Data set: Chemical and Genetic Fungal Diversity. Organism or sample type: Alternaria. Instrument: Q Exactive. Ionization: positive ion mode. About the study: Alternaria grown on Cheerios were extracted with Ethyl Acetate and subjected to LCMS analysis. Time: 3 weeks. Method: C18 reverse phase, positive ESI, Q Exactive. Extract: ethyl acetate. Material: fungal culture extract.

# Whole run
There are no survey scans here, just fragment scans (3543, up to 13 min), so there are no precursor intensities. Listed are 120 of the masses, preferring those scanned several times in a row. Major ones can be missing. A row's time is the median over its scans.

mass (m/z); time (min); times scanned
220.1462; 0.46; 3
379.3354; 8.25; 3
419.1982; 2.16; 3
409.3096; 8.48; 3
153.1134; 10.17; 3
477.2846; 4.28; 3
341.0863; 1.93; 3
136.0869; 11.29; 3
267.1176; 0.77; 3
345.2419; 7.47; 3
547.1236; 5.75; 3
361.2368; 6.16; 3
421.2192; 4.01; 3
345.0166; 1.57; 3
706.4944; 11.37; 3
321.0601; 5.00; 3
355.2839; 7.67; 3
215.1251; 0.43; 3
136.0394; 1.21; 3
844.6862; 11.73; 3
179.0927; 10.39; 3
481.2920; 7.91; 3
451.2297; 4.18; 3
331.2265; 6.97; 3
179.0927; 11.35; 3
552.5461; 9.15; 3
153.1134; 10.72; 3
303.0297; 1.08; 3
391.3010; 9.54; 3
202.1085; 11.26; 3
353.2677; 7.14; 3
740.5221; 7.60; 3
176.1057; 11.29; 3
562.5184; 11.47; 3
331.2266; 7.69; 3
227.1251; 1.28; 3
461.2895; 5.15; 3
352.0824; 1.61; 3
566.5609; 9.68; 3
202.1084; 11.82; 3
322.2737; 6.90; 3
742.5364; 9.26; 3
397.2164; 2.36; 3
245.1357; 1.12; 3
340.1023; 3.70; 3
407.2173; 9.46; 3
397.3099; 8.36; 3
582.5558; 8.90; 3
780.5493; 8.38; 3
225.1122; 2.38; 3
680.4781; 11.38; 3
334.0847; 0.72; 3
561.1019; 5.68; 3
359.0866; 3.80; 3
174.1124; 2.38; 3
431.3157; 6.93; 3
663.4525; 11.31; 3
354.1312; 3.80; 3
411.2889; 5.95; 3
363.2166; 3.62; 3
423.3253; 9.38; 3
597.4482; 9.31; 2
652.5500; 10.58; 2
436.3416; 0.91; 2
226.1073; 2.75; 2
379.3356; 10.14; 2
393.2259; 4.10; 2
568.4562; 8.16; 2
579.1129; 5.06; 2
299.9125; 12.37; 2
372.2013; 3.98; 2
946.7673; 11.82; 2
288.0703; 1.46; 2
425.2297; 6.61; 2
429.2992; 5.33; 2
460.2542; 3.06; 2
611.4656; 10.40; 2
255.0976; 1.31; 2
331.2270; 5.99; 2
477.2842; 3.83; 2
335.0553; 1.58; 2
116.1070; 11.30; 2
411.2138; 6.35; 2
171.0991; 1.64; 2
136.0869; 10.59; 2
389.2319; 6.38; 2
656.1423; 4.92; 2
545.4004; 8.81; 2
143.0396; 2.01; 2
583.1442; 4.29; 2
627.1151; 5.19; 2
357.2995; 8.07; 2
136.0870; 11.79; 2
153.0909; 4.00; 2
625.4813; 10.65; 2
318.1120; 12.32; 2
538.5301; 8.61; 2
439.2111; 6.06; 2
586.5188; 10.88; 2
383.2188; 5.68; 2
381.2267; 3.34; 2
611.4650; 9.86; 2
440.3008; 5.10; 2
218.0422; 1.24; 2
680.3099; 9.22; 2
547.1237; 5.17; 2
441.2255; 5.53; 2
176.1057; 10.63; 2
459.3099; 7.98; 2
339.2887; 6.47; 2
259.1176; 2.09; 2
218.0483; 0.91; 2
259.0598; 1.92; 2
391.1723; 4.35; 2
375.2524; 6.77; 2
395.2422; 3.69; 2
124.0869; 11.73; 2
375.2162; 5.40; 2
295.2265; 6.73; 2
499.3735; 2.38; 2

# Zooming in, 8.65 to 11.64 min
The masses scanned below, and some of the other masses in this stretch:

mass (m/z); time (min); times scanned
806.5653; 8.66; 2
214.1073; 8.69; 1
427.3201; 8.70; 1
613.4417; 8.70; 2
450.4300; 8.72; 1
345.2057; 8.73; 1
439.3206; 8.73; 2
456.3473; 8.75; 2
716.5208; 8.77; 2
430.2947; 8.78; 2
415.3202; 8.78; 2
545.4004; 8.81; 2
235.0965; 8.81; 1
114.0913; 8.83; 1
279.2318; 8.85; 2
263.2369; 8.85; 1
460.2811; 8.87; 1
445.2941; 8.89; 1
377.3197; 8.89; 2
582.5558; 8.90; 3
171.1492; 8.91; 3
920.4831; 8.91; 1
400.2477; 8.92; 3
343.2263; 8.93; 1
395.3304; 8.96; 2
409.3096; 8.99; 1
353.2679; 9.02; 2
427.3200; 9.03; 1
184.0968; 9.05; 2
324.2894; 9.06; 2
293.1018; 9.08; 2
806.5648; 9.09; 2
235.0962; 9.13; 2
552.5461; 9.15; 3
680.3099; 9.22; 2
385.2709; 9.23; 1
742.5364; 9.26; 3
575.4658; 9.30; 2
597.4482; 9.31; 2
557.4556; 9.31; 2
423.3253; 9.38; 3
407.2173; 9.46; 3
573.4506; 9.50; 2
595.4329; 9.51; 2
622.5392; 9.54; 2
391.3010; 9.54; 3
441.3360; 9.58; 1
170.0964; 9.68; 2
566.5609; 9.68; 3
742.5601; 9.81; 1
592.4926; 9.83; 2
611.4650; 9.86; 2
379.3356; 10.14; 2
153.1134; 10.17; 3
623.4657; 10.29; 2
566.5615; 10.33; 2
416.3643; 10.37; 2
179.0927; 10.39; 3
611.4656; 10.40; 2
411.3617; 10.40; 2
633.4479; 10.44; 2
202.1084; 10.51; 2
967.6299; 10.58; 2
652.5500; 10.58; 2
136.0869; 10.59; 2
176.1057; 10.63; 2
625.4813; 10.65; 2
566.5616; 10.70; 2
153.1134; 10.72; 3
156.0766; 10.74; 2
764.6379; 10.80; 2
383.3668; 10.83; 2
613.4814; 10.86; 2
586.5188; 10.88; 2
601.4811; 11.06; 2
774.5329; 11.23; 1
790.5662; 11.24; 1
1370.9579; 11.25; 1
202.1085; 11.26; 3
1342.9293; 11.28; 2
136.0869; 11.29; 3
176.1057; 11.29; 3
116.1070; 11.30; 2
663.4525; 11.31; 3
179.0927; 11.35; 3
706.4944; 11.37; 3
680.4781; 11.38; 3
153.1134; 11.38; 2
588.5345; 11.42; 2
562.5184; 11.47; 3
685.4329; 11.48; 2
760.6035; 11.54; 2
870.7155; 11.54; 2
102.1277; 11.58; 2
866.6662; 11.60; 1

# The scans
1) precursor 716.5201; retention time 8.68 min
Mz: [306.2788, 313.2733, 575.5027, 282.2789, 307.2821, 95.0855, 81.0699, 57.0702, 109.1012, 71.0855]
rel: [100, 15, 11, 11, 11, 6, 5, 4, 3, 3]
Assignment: Lipid PE 34:2 (C39H74NO8P, [M+H]+); chains and positions are not fixed.
Fragment ions: 57.0702 = C4H9+; 81.0699 = C6H9+; 95.0855 = C7H11+; 282.2789 = C18H36NO+; 306.2788 = C20H36NO+; 313.2733 = C19H37O3+; 575.5027 = C37H67O4+ (loss of C2H8NO4P)

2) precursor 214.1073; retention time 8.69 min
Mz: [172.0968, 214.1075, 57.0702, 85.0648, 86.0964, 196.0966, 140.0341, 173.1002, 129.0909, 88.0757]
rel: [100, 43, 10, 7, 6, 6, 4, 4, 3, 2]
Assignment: Composition C10H16NO4+; not identified further.
Fragment ions: 57.0702 = C4H9+ (loss of C6H7NO4); 85.0648 = C5H9O+ (loss of C5H7NO3); 86.0964 = C5H12N+ (loss of C5H4O4); 140.0341 = C6H6NO3+ (loss of C4H10O); 172.0968 = C8H14NO3+ (loss of C2H2O); 196.0966 = C10H14NO3+ (loss of H2O); 214.1075 = C10H16NO4+ precursor

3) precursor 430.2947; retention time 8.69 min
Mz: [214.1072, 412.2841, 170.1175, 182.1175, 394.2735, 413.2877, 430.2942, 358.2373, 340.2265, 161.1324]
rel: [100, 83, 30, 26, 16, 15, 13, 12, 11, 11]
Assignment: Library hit: CCC(C)c1c(O)c(C(=O)C2C3C(C)CC(C)CC3C=CC2C2(C)OC2C)c(O)n1C; C26H39NO4; [M+H]+. A positional isomer or stereoisomer could give the same spectrum.
Fragment ions: 161.1324 = C12H17+; 170.1175 = C9H16NO2+ (*c1c(O)c(C(C)CC)n(C)c1O); 182.1175 = C10H16NO2+; 214.1072 = C10H16NO4+; 340.2265 = C22H30NO2+ (loss of C4H10O2); 358.2373 = C22H32NO3+ (*C1C=CC2CC(C)CC(C)C2C1C(=O)c1c(O)c(C(C)CC)n(C)c1O); 394.2735 = C26H36NO2+ (loss of 2 H2O); 412.2841 = C26H38NO3+ (loss of H2O); 430.2942 = C26H40NO4+ precursor

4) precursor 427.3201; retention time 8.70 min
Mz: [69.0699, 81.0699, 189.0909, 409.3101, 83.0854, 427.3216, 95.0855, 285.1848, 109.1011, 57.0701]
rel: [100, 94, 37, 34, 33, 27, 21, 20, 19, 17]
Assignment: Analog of Ergosterol peroxide (CC(C)C(C)C=CC(C)C1CCC2C1(C)CCC1C23C=CC2(CC(O)CCC12C)OO3); mass difference -2.0157, -H2. 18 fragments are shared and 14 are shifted. Likely C28H42O3, observed as [M+H]+. The scaffold is a hypothesis.
Fragment ions: 57.0701 = C4H9+; 69.0699 = C5H9+; 81.0699 = C6H9+; 83.0854 = C6H11+; 95.0855 = C7H11+; 109.1011 = C8H13+; 189.0909 = C12H13O2+; 409.3101 = C28H41O2+ (loss of H2O); 427.3216 = C28H43O3+ precursor

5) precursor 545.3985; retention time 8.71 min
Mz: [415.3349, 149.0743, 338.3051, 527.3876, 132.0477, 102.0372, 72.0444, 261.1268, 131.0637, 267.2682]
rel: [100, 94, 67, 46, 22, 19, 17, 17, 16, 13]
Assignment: Likely formula C29H56N2O5S ([M+H]+, ion C29H57N2O5S+). Class: Fatty Acyls.
Fragment ions: 72.0444 = C3H6NO+; 102.0372 = C4H8NS+; 131.0637 = C5H11N2S+; 132.0477 = C5H10NOS+; 149.0743 = C5H13N2OS+; 267.2682 = C18H35O+; 338.3051 = C21H40NO2+; 415.3349 = C23H47N2O2S+ (loss of C6H10O3); 527.3876 = C29H55N2O4S+ (loss of H2O)
Candidates for C29H56N2O5S [M+H]+, with the chance of each: CCCCCCCCCCCCCCCCCC(=O)SCCNC(=O)CCNC(=O)C(O)C(C)(C)CO (in silico), p=21%; not listed, p=79%

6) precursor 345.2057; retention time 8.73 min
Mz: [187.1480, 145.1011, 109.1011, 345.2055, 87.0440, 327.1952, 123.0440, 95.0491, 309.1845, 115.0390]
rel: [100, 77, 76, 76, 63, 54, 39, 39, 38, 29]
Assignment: Composition C21H29O4+; not identified further.
Fragment ions: 87.0440 = C4H7O2+; 95.0491 = C6H7O+; 109.1011 = C8H13+; 115.0390 = C5H7O3+; 123.0440 = C7H7O2+; 145.1011 = C11H13+; 187.1480 = C14H19+ (loss of C7H10O4); 309.1845 = C21H25O2+ (loss of 2 H2O); 327.1952 = C21H27O3+ (loss of H2O); 345.2055 = C21H29O4+ precursor

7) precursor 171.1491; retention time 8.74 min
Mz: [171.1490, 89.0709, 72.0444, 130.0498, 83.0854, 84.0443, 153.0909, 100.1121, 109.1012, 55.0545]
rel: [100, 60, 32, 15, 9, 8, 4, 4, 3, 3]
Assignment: Likely formula C9H18N2O ([M+H]+, ion C9H19N2O+).
Fragment ions: 55.0545 = C4H7+ (loss of C5H12N2O); 72.0444 = C3H6NO+ (loss of C6H13N); 83.0854 = C6H11+ (loss of C3H8N2O); 84.0443 = C4H6NO+ (loss of C5H13N); 89.0709 = C3H9N2O+ (loss of C6H10); 100.1121 = C6H14N+ (loss of C3H5NO); 109.1012 = C8H13+ (loss of CH6N2O); 171.1490 = C9H19N2O+ precursor
Candidates for C9H18N2O [M+H]+, with the chance of each: 3-Cyclohexyl-1,1-dimethylurea, CN(C)C(=O)NC1CCCCC1, p=14%; not listed, p=86%

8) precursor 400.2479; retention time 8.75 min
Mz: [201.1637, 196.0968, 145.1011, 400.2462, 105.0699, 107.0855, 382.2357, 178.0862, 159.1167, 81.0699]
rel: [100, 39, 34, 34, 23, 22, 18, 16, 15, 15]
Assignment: Level 2: Altersetin | C24H33NO4 | [M+H]+ | CC=CC=CC1C=CC2CC(C)CCC2C1(C)C(O)=C1C(=O)C(C(C)O)N=C1O Ambiguous: CC=CC=CC1C=CC2CC(C)CCC2C1(C)C(=O)c1c(O)[nH]c(C(C)O)c1O fits too. (Pyrrolines).
Fragment ions: 81.0699 = C6H9+; 105.0699 = C8H9+; 107.0855 = C8H11+; 145.1011 = C11H13+; 159.1167 = C12H15+; 178.0862 = C10H12NO2+; 196.0968 = C10H14NO3+; 201.1637 = C15H21+ (loss of C9H13NO4); 400.2462 = C24H34NO4+ precursor

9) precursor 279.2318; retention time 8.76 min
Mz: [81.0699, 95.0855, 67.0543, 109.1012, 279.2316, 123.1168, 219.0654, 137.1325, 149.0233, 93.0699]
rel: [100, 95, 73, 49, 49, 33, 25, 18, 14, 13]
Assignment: Composition C18H31O2+; not identified further.
Fragment ions: 67.0543 = C5H7+; 81.0699 = C6H9+ (loss of C12H22O2); 93.0699 = C7H9+ (loss of C11H22O2); 95.0855 = C7H11+ (loss of C11H20O2); 109.1012 = C8H13+ (loss of C10H18O2); 123.1168 = C9H15+ (loss of C9H16O2); 137.1325 = C10H17+ (loss of C8H14O2); 279.2316 = C18H31O2+ precursor

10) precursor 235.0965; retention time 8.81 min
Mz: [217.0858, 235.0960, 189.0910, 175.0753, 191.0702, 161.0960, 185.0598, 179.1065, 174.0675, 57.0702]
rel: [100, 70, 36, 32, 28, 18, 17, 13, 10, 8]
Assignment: Likely formula C13H14O4 ([M+H]+, ion C13H15O4+).
Fragment ions: 57.0702 = C4H9+ (loss of C9H6O4); 161.0960 = C11H13O+ (loss of C2H2O3); 175.0753 = C11H11O2+ (loss of C2H4O2); 179.1065 = C11H15O2+ (loss of C2O2); 185.0598 = C12H9O2+; 189.0910 = C12H13O2+ (loss of CH2O2); 191.0702 = C11H11O3+ (loss of C2H4O); 217.0858 = C13H13O3+ (loss of H2O); 235.0960 = C13H15O4+ precursor

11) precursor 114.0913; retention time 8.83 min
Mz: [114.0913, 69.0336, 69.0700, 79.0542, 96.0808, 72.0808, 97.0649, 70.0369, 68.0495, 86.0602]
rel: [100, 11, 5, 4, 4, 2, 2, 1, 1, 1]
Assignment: Composition C6H12NO+; not identified further.
Fragment ions: 68.0495 = C4H6N+ (loss of C2H6O); 69.0336 = C4H5O+ (loss of C2H7N); 69.0700 = C5H9+ (loss of CH3NO); 72.0808 = C4H10N+ (loss of C2H2O); 79.0542 = C6H7+ (loss of H2O + NH3); 86.0602 = C4H8NO+ (loss of C2H4); 96.0808 = C6H10N+ (loss of H2O); 97.0649 = C6H9O+ (loss of NH3); 114.0913 = C6H12NO+ precursor

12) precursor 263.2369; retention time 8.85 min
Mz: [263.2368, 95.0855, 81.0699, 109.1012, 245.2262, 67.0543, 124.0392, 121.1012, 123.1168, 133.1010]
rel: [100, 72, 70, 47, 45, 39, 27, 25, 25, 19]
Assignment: Composition C18H31O+; not identified further. Class: Fatty Acyls.
Fragment ions: 67.0543 = C5H7+ (loss of C13H24O); 81.0699 = C6H9+ (loss of C12H22O); 95.0855 = C7H11+ (loss of C11H20O); 109.1012 = C8H13+ (loss of C10H18O); 123.1168 = C9H15+ (loss of C9H16O); 133.1010 = C10H13+ (loss of C8H18O); 245.2262 = C18H29+ (loss of H2O); 263.2368 = C18H31O+ precursor

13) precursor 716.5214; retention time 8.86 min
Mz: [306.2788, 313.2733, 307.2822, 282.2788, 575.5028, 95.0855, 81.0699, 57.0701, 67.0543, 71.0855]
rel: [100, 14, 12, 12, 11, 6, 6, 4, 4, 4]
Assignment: Lipid PE 34:2 (C39H74NO8P, [M+H]+); chains and positions are not fixed.
Fragment ions: 57.0701 = C4H9+; 81.0699 = C6H9+; 95.0855 = C7H11+; 282.2788 = C18H36NO+; 306.2788 = C20H36NO+; 313.2733 = C19H37O3+; 575.5028 = C37H67O4+ (loss of C2H8NO4P)

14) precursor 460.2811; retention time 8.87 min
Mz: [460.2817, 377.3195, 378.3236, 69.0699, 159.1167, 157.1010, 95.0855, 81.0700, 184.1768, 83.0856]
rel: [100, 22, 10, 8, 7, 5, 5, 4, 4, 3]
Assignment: Likely formula C28H39NO3 ([M+Na]+, ion C28H39NNaO3+). Another ion of the same compound would help confirm this.
Fragment ions: 69.0699 = C5H9+; 81.0700 = C6H9+; 83.0856 = C6H11+; 95.0855 = C7H11+; 157.1010 = C12H13+; 159.1167 = C12H15+; 460.2817 = C28H39NNaO3+ precursor

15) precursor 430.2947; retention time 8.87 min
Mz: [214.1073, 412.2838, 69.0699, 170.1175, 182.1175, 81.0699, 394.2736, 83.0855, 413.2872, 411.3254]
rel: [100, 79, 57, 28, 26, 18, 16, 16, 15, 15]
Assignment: [M+H]+ of C26H39NO4; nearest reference CCC(C)c1c(O)c(C(=O)C2C3C(C)CC(C)CC3C=CC2C2(C)OC2C)c(O)n1C, or a close isomer.
Fragment ions: 69.0699 = C5H9+; 81.0699 = C6H9+; 170.1175 = C9H16NO2+; 182.1175 = C10H16NO2+; 214.1073 = C10H16NO4+; 394.2736 = C26H36NO2+ (loss of 2 H2O); 412.2838 = C26H38NO3+ (loss of H2O)

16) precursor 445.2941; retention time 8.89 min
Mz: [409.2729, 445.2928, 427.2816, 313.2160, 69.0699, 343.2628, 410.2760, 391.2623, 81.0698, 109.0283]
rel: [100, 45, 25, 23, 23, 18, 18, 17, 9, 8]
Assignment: Composition C27H41O5+; not identified further.
Fragment ions: 69.0699 = C5H9+; 81.0698 = C6H9+; 109.0283 = C6H5O2+; 313.2160 = C21H29O2+ (loss of C6H12O3); 343.2628 = C23H35O2+ (loss of C4H6O3); 391.2623 = C27H35O2+ (loss of 3 H2O); 409.2729 = C27H37O3+ (loss of 2 H2O); 445.2928 = C27H41O5+ precursor

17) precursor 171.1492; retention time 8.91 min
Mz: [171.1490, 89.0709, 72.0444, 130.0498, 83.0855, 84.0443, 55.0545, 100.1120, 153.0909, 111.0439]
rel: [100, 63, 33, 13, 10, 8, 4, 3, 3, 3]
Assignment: Likely formula C9H18N2O ([M+H]+, ion C9H19N2O+).
Fragment ions: 55.0545 = C4H7+ (loss of C5H12N2O); 72.0444 = C3H6NO+ (loss of C6H13N); 83.0855 = C6H11+ (loss of C3H8N2O); 84.0443 = C4H6NO+ (loss of C5H13N); 89.0709 = C3H9N2O+ (loss of C6H10); 100.1120 = C6H14N+ (loss of C3H5NO); 171.1490 = C9H19N2O+ precursor
Candidates for C9H18N2O [M+H]+, with the chance of each: 3-Cyclohexyl-1,1-dimethylurea, CN(C)C(=O)NC1CCCCC1, p=14%; not listed, p=86%

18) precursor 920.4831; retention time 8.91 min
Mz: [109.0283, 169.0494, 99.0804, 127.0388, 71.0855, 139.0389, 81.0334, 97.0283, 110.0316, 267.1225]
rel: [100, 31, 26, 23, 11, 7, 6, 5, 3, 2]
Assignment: Likely formula C44H70O19 ([M+NH4]+, ion C44H74NO19+). Class: Saccharolipids.
Fragment ions: 71.0855 = C5H11+; 81.0334 = C5H5O+; 97.0283 = C5H5O2+; 99.0804 = C6H11O+; 109.0283 = C6H5O2+; 127.0388 = C6H7O3+; 139.0389 = C7H7O3+; 169.0494 = C8H9O4+

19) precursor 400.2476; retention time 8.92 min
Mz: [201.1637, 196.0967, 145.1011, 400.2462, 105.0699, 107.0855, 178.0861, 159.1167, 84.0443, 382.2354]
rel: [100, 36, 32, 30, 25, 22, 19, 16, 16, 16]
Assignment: C24H33NO4, seen as [M+H]+. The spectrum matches Altersetin, CC=CC=CC1C=CC2CC(C)CCC2C1(C)C(O)=C1C(=O)C(C(C)O)N=C1O (MSI level 2). The isomer CC=CC=CC1C=CC2CC(C)CCC2C1(C)C(=O)c1c(O)[nH]c(C(C)O)c1O fits about as well. Compound class: Organoheterocyclic compounds > Pyrrolines.
Fragment ions: 84.0443 = C4H6NO+; 105.0699 = C8H9+; 107.0855 = C8H11+; 145.1011 = C11H13+; 159.1167 = C12H15+; 178.0861 = C10H12NO2+; 196.0967 = C10H14NO3+; 201.1637 = C15H21+ (loss of C9H13NO4); 400.2462 = C24H34NO4+ precursor

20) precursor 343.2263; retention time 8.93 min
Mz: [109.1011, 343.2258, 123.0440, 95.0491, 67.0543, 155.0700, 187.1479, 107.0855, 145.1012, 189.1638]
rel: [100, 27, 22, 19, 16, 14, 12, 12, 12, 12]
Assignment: Composition C22H31O3+; not identified further. Class: Prenol lipids.
Fragment ions: 67.0543 = C5H7+; 95.0491 = C6H7O+; 107.0855 = C8H11+; 109.1011 = C8H13+; 123.0440 = C7H7O2+; 145.1012 = C11H13+ (loss of C11H18O3); 155.0700 = C8H11O3+ (loss of C14H20); 187.1479 = C14H19+ (loss of C8H12O3); 189.1638 = C14H21+ (loss of C8H10O3); 343.2258 = C22H31O3+ precursor

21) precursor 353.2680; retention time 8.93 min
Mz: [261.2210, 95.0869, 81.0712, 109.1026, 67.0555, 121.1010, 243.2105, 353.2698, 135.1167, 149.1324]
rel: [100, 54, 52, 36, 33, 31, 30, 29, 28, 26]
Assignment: Composition C21H37O4+; not identified further. Class: Fatty Acyls.
Fragment ions: 135.1167 = C10H15+; 149.1324 = C11H17+; 243.2105 = C18H27+; 261.2210 = C18H29O+ (loss of C3H8O3); 353.2698 = C21H37O4+ precursor

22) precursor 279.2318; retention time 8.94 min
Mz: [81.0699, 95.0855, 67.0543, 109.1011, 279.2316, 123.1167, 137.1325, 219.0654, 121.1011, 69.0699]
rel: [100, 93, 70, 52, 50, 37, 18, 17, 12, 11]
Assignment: Composition C18H31O2+; not identified further.
Fragment ions: 67.0543 = C5H7+; 69.0699 = C5H9+; 81.0699 = C6H9+ (loss of C12H22O2); 95.0855 = C7H11+ (loss of C11H20O2); 109.1011 = C8H13+ (loss of C10H18O2); 123.1167 = C9H15+ (loss of C9H16O2); 137.1325 = C10H17+ (loss of C8H14O2); 279.2316 = C18H31O2+ precursor

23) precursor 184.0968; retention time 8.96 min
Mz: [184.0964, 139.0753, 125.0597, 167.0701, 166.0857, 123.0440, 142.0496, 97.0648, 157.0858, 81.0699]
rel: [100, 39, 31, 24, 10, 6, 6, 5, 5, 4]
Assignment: Composition C9H14NO3+; not identified further.
Fragment ions: 81.0699 = C6H9+ (loss of C3H5NO3); 97.0648 = C6H9O+ (loss of C3H5NO2); 123.0440 = C7H7O2+ (loss of C2H7NO); 125.0597 = C7H9O2+ (loss of C2H5NO); 139.0753 = C8H11O2+ (loss of CH3NO); 142.0496 = C6H8NO3+ (loss of C3H6); 157.0858 = C8H13O3+ (loss of HCN); 166.0857 = C9H12NO2+ (loss of H2O); 167.0701 = C9H11O3+ (loss of NH3); 184.0964 = C9H14NO3+ precursor

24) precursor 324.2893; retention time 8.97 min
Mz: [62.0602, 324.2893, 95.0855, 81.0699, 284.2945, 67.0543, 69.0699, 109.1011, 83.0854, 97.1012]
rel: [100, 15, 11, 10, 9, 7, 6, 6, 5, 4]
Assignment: Lipid NAE 18:2 (C20H37NO2, [M+H]+); chains and positions are not fixed.
Fragment ions: 62.0602 = C2H8NO+; 67.0543 = C5H7+; 69.0699 = C5H9+; 81.0699 = C6H9+; 83.0854 = C6H11+; 95.0855 = C7H11+; 97.1012 = C7H13+; 109.1011 = C8H13+; 324.2893 = C20H38NO2+ precursor

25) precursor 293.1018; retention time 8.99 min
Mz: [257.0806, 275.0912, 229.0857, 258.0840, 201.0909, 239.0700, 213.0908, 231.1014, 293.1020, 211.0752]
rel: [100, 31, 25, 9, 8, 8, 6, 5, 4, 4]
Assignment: Altenuene, C15H16O6, [M+H]+, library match (level 2). SMILES COc1cc(O)c2c(c1)C1=CC(O)C(O)CC1(C)OC2=O. Belongs to Benzopyrans.
Fragment ions: 201.0909 = C13H13O2+ (loss of C2H4O4); 211.0752 = C14H11O2+; 213.0908 = C14H13O2+ (loss of CH4O4); 229.0857 = C14H13O3+ (loss of CH2O2 + H2O); 231.1014 = C14H15O3+ (loss of CH2O3); 239.0700 = C15H11O3+ (loss of 3 H2O); 257.0806 = C15H13O4+ (loss of 2 H2O); 275.0912 = C15H15O5+ (loss of H2O); 293.1020 = C15H17O6+ precursor

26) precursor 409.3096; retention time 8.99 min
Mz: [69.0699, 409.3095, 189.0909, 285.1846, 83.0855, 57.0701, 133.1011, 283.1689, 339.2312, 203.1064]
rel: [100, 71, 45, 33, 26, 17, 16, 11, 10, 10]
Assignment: Composition C28H41O2+; not identified further. Class: Steroids and steroid derivatives.
Fragment ions: 57.0701 = C4H9+; 69.0699 = C5H9+; 83.0855 = C6H11+; 133.1011 = C10H13+; 189.0909 = C12H13O2+; 203.1064 = C13H15O2+; 283.1689 = C19H23O2+ (loss of C9H18); 285.1846 = C19H25O2+ (loss of C9H16); 339.2312 = C23H31O2+ (loss of C5H10); 409.3095 = C28H41O2+ precursor

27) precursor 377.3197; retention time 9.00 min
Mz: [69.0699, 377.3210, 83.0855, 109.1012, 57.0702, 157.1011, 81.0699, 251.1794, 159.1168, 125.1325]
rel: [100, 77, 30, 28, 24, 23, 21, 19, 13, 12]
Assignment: Composition C28H41+; not identified further. Class: Steroids and steroid derivatives.
Fragment ions: 57.0702 = C4H9+; 69.0699 = C5H9+; 81.0699 = C6H9+; 83.0855 = C6H11+; 109.1012 = C8H13+; 125.1325 = C9H17+; 157.1011 = C12H13+; 159.1168 = C12H15+; 251.1794 = C19H23+ (loss of C9H18); 377.3210 = C28H41+ precursor

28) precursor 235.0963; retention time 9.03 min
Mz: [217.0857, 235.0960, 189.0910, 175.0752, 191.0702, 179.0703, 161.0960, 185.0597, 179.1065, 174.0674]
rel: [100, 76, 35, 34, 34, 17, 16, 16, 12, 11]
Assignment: Likely formula C13H14O4 ([M+H]+, ion C13H15O4+).
Fragment ions: 161.0960 = C11H13O+ (loss of C2H2O3); 174.0674 = C11H10O2+•; 175.0752 = C11H11O2+ (loss of C2H4O2); 179.0703 = C10H11O3+ (loss of C3H4O); 179.1065 = C11H15O2+ (loss of C2O2); 185.0597 = C12H9O2+; 189.0910 = C12H13O2+ (loss of CH2O2); 191.0702 = C11H11O3+ (loss of C2H4O); 217.0857 = C13H13O3+ (loss of H2O); 235.0960 = C13H15O4+ precursor

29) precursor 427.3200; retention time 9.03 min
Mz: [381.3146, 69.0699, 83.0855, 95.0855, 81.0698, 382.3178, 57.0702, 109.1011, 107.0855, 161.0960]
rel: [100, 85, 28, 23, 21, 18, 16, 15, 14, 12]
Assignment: Likely formula C28H42O3 ([M+H]+, ion C28H43O3+). Class: Steroids and steroid derivatives.
Fragment ions: 57.0702 = C4H9+; 69.0699 = C5H9+; 81.0698 = C6H9+; 83.0855 = C6H11+; 95.0855 = C7H11+; 107.0855 = C8H11+; 109.1011 = C8H13+; 161.0960 = C11H13O+; 381.3146 = C27H41O+ (loss of CH2O2)

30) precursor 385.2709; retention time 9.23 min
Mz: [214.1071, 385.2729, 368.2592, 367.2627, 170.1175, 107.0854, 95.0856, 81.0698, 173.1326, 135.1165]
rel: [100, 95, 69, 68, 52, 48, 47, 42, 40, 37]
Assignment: By mass alone: 173.1326 C13H17+, 170.1175 C9H16NO2+, 135.1165 C10H15+, 107.0854 C8H11+, 95.0856 C7H11+, 81.0698 C6H9+.

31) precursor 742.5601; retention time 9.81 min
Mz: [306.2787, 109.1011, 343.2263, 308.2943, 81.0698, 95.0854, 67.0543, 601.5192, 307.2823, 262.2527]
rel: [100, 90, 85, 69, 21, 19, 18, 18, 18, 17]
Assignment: Formula candidates: C45H76NO7+ 0.70. If C45H76NO7+: assigned ions: 601.5192 C39H69O4+, 343.2263 C22H31O3+, 308.2943 C20H38NO+, 306.2787 C20H36NO+, 262.2527 C18H32N+, 109.1011 C8H13+, 95.0854 C7H11+, 81.0698 C6H9+, 67.0543 C5H7+.

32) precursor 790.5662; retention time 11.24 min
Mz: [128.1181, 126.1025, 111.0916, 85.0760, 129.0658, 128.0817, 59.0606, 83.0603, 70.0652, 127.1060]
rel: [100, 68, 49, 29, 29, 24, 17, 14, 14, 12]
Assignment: By mass alone: 129.0658 C5H9N2O2+, 128.1181 C6H14N3+, 128.0817 C5H10N3O+, 126.1025 C6H12N3+, 111.0916 C6H11N2+, 85.0760 C4H9N2+, 83.0603 C4H7N2+, 70.0652 C4H8N+, 59.0606 C2H7N2+.

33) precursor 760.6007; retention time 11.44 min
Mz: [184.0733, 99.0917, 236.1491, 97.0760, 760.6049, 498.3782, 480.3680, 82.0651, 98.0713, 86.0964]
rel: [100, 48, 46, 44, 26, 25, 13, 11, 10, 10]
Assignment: By mass alone: 99.0917 C5H11N2+, 98.0713 C4H8N3+, 97.0760 C5H9N2+, 86.0964 C5H12N+, 82.0651 C5H8N+.

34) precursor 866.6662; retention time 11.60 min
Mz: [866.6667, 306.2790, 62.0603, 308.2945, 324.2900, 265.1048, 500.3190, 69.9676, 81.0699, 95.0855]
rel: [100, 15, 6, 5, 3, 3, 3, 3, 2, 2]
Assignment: A weak lead: HexCer 42:1;O4, C48H93NO10, [M+Na]+. Another ion of the same compound would help confirm this.
Fragment ions: 62.0603 = C2H8NO+; 81.0699 = C6H9+; 95.0855 = C7H11+; 265.1048 = C12H18NaO5+; 306.2790 = C20H36NO+; 308.2945 = C20H38NO+; 324.2900 = C20H38NO2+; 500.3190 = C24H47NNaO8+; 866.6667 = C48H93NNaO10+ precursor

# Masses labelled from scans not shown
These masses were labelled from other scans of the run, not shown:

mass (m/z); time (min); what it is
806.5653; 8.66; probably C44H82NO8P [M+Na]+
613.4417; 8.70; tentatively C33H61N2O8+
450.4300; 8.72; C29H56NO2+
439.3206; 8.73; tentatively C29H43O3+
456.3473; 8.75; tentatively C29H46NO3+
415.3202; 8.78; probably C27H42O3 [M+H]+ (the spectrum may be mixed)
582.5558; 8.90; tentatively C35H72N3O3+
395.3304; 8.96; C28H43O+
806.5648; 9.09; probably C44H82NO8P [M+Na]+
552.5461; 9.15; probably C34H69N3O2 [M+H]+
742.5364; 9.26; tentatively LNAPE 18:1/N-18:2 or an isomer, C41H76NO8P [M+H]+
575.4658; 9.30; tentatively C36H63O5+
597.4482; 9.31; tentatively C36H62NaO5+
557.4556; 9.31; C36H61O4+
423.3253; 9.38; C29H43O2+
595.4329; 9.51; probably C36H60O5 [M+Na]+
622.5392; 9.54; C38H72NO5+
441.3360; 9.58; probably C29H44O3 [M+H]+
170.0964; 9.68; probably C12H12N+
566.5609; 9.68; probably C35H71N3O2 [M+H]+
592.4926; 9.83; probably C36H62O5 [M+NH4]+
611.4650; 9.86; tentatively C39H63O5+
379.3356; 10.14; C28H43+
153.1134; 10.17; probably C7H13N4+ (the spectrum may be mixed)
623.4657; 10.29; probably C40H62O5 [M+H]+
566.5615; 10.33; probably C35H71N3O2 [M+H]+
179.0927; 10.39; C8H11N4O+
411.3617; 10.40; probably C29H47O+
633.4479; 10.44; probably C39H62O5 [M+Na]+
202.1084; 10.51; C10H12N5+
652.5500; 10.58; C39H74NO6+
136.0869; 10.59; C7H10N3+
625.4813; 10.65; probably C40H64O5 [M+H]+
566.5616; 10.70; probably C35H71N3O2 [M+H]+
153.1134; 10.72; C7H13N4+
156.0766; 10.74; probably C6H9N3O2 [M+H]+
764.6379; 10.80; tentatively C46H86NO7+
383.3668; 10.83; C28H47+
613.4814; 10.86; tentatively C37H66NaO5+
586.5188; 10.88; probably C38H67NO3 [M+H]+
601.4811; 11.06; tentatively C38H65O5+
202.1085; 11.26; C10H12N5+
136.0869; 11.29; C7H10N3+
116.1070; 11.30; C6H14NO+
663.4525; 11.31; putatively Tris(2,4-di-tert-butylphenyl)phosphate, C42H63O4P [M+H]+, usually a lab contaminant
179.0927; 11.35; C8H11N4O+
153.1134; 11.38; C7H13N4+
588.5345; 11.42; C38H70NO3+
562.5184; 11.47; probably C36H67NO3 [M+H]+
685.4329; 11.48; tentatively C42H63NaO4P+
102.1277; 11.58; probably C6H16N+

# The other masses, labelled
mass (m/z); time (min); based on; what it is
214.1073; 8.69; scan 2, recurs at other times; C10H16NO4+ (perhaps background, or a peak's tail)
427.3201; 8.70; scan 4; probably C28H42O3 [M+H]+
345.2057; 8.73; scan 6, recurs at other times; C21H29O4+ (perhaps background, or a peak's tail)
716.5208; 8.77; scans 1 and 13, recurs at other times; PE 34:2, C39H74NO8P [M+H]+ (perhaps background, or a peak's tail)
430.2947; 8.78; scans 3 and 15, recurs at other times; putatively CCC(C)c1c(O)c(C(=O)C2C3C(C)CC(C)CC3C=CC2C2(C)OC2C)c(O)n1C, C26H39NO4 [M+H]+ (perhaps background, or a peak's tail)
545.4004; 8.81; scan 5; probably C29H56N2O5S [M+H]+
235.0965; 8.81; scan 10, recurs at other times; probably C13H14O4 [M+H]+ (perhaps background, or a peak's tail)
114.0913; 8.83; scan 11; C6H12NO+
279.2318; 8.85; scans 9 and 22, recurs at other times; C18H31O2+ (perhaps background, or a peak's tail)
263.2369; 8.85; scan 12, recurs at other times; C18H31O+ (perhaps background, or a peak's tail)
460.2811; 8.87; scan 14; probably C28H39NO3 [M+Na]+
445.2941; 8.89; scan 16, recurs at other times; C27H41O5+ (perhaps background, or a peak's tail)
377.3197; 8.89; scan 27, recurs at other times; C28H41+ (perhaps background, or a peak's tail)
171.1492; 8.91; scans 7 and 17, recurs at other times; probably C9H18N2O [M+H]+ (perhaps background, or a peak's tail)
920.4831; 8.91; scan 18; probably C44H70O19 [M+NH4]+
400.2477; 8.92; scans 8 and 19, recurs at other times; putatively Altersetin or an isomer, C24H33NO4 [M+H]+ (perhaps background, or a peak's tail)
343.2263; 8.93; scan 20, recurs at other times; C22H31O3+ (perhaps background, or a peak's tail)
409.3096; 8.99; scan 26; C28H41O2+
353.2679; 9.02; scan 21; C21H37O4+
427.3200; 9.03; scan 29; probably C28H42O3 [M+H]+
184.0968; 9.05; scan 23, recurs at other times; C9H14NO3+ (perhaps background, or a peak's tail)
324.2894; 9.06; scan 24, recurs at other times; NAE 18:2, C20H37NO2 [M+H]+ (perhaps background, or a peak's tail)
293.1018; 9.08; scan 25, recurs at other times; putatively Altenuene, C15H16O6 [M+H]+ (perhaps background, or a peak's tail)
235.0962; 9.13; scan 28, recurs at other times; probably C13H14O4 [M+H]+ (perhaps background, or a peak's tail)
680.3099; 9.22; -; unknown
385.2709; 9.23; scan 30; unknown
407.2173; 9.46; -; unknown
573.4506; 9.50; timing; probably [M+H]+ of the molecule that gives 595.4329 (C36H60O5)
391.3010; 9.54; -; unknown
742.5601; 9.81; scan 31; unknown
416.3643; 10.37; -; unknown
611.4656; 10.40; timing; probably [M+H]+ of the molecule that gives 633.4479 (C39H62O5)
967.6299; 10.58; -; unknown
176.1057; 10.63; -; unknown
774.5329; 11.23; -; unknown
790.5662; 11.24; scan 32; unknown
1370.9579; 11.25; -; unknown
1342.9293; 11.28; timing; probably [2M+NH4]+ of the molecule that gives 663.4525 (putatively Tris(2,4-di-tert-butylphenyl)phosphate), usually a lab contaminant
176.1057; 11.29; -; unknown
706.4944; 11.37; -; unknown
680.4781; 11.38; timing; probably [M+NH4]+ of the molecule that gives 663.4525 (putatively Tris(2,4-di-tert-butylphenyl)phosphate), usually a lab contaminant
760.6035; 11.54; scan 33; unknown
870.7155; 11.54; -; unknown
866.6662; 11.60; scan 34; tentatively HexCer 42:1;O4, C48H93NO10 [M+Na]+

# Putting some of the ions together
- At 9.51 min, 2 masses probably come from one molecule, C36H60O5: 595.4329 [M+Na]+ and 573.4506 [M+H]+.
- At 10.44 min, 2 masses probably come from one molecule, C39H62O5: 633.4479 [M+Na]+ and 611.4656 [M+H]+.
- At 11.31 min, 3 masses probably come from one molecule, putatively Tris(2,4-di-tert-butylphenyl)phosphate (C42H63O4P), usually a lab contaminant: 663.4525 [M+H]+, 680.4781 [M+NH4]+ and 1342.9293 [2M+NH4]+.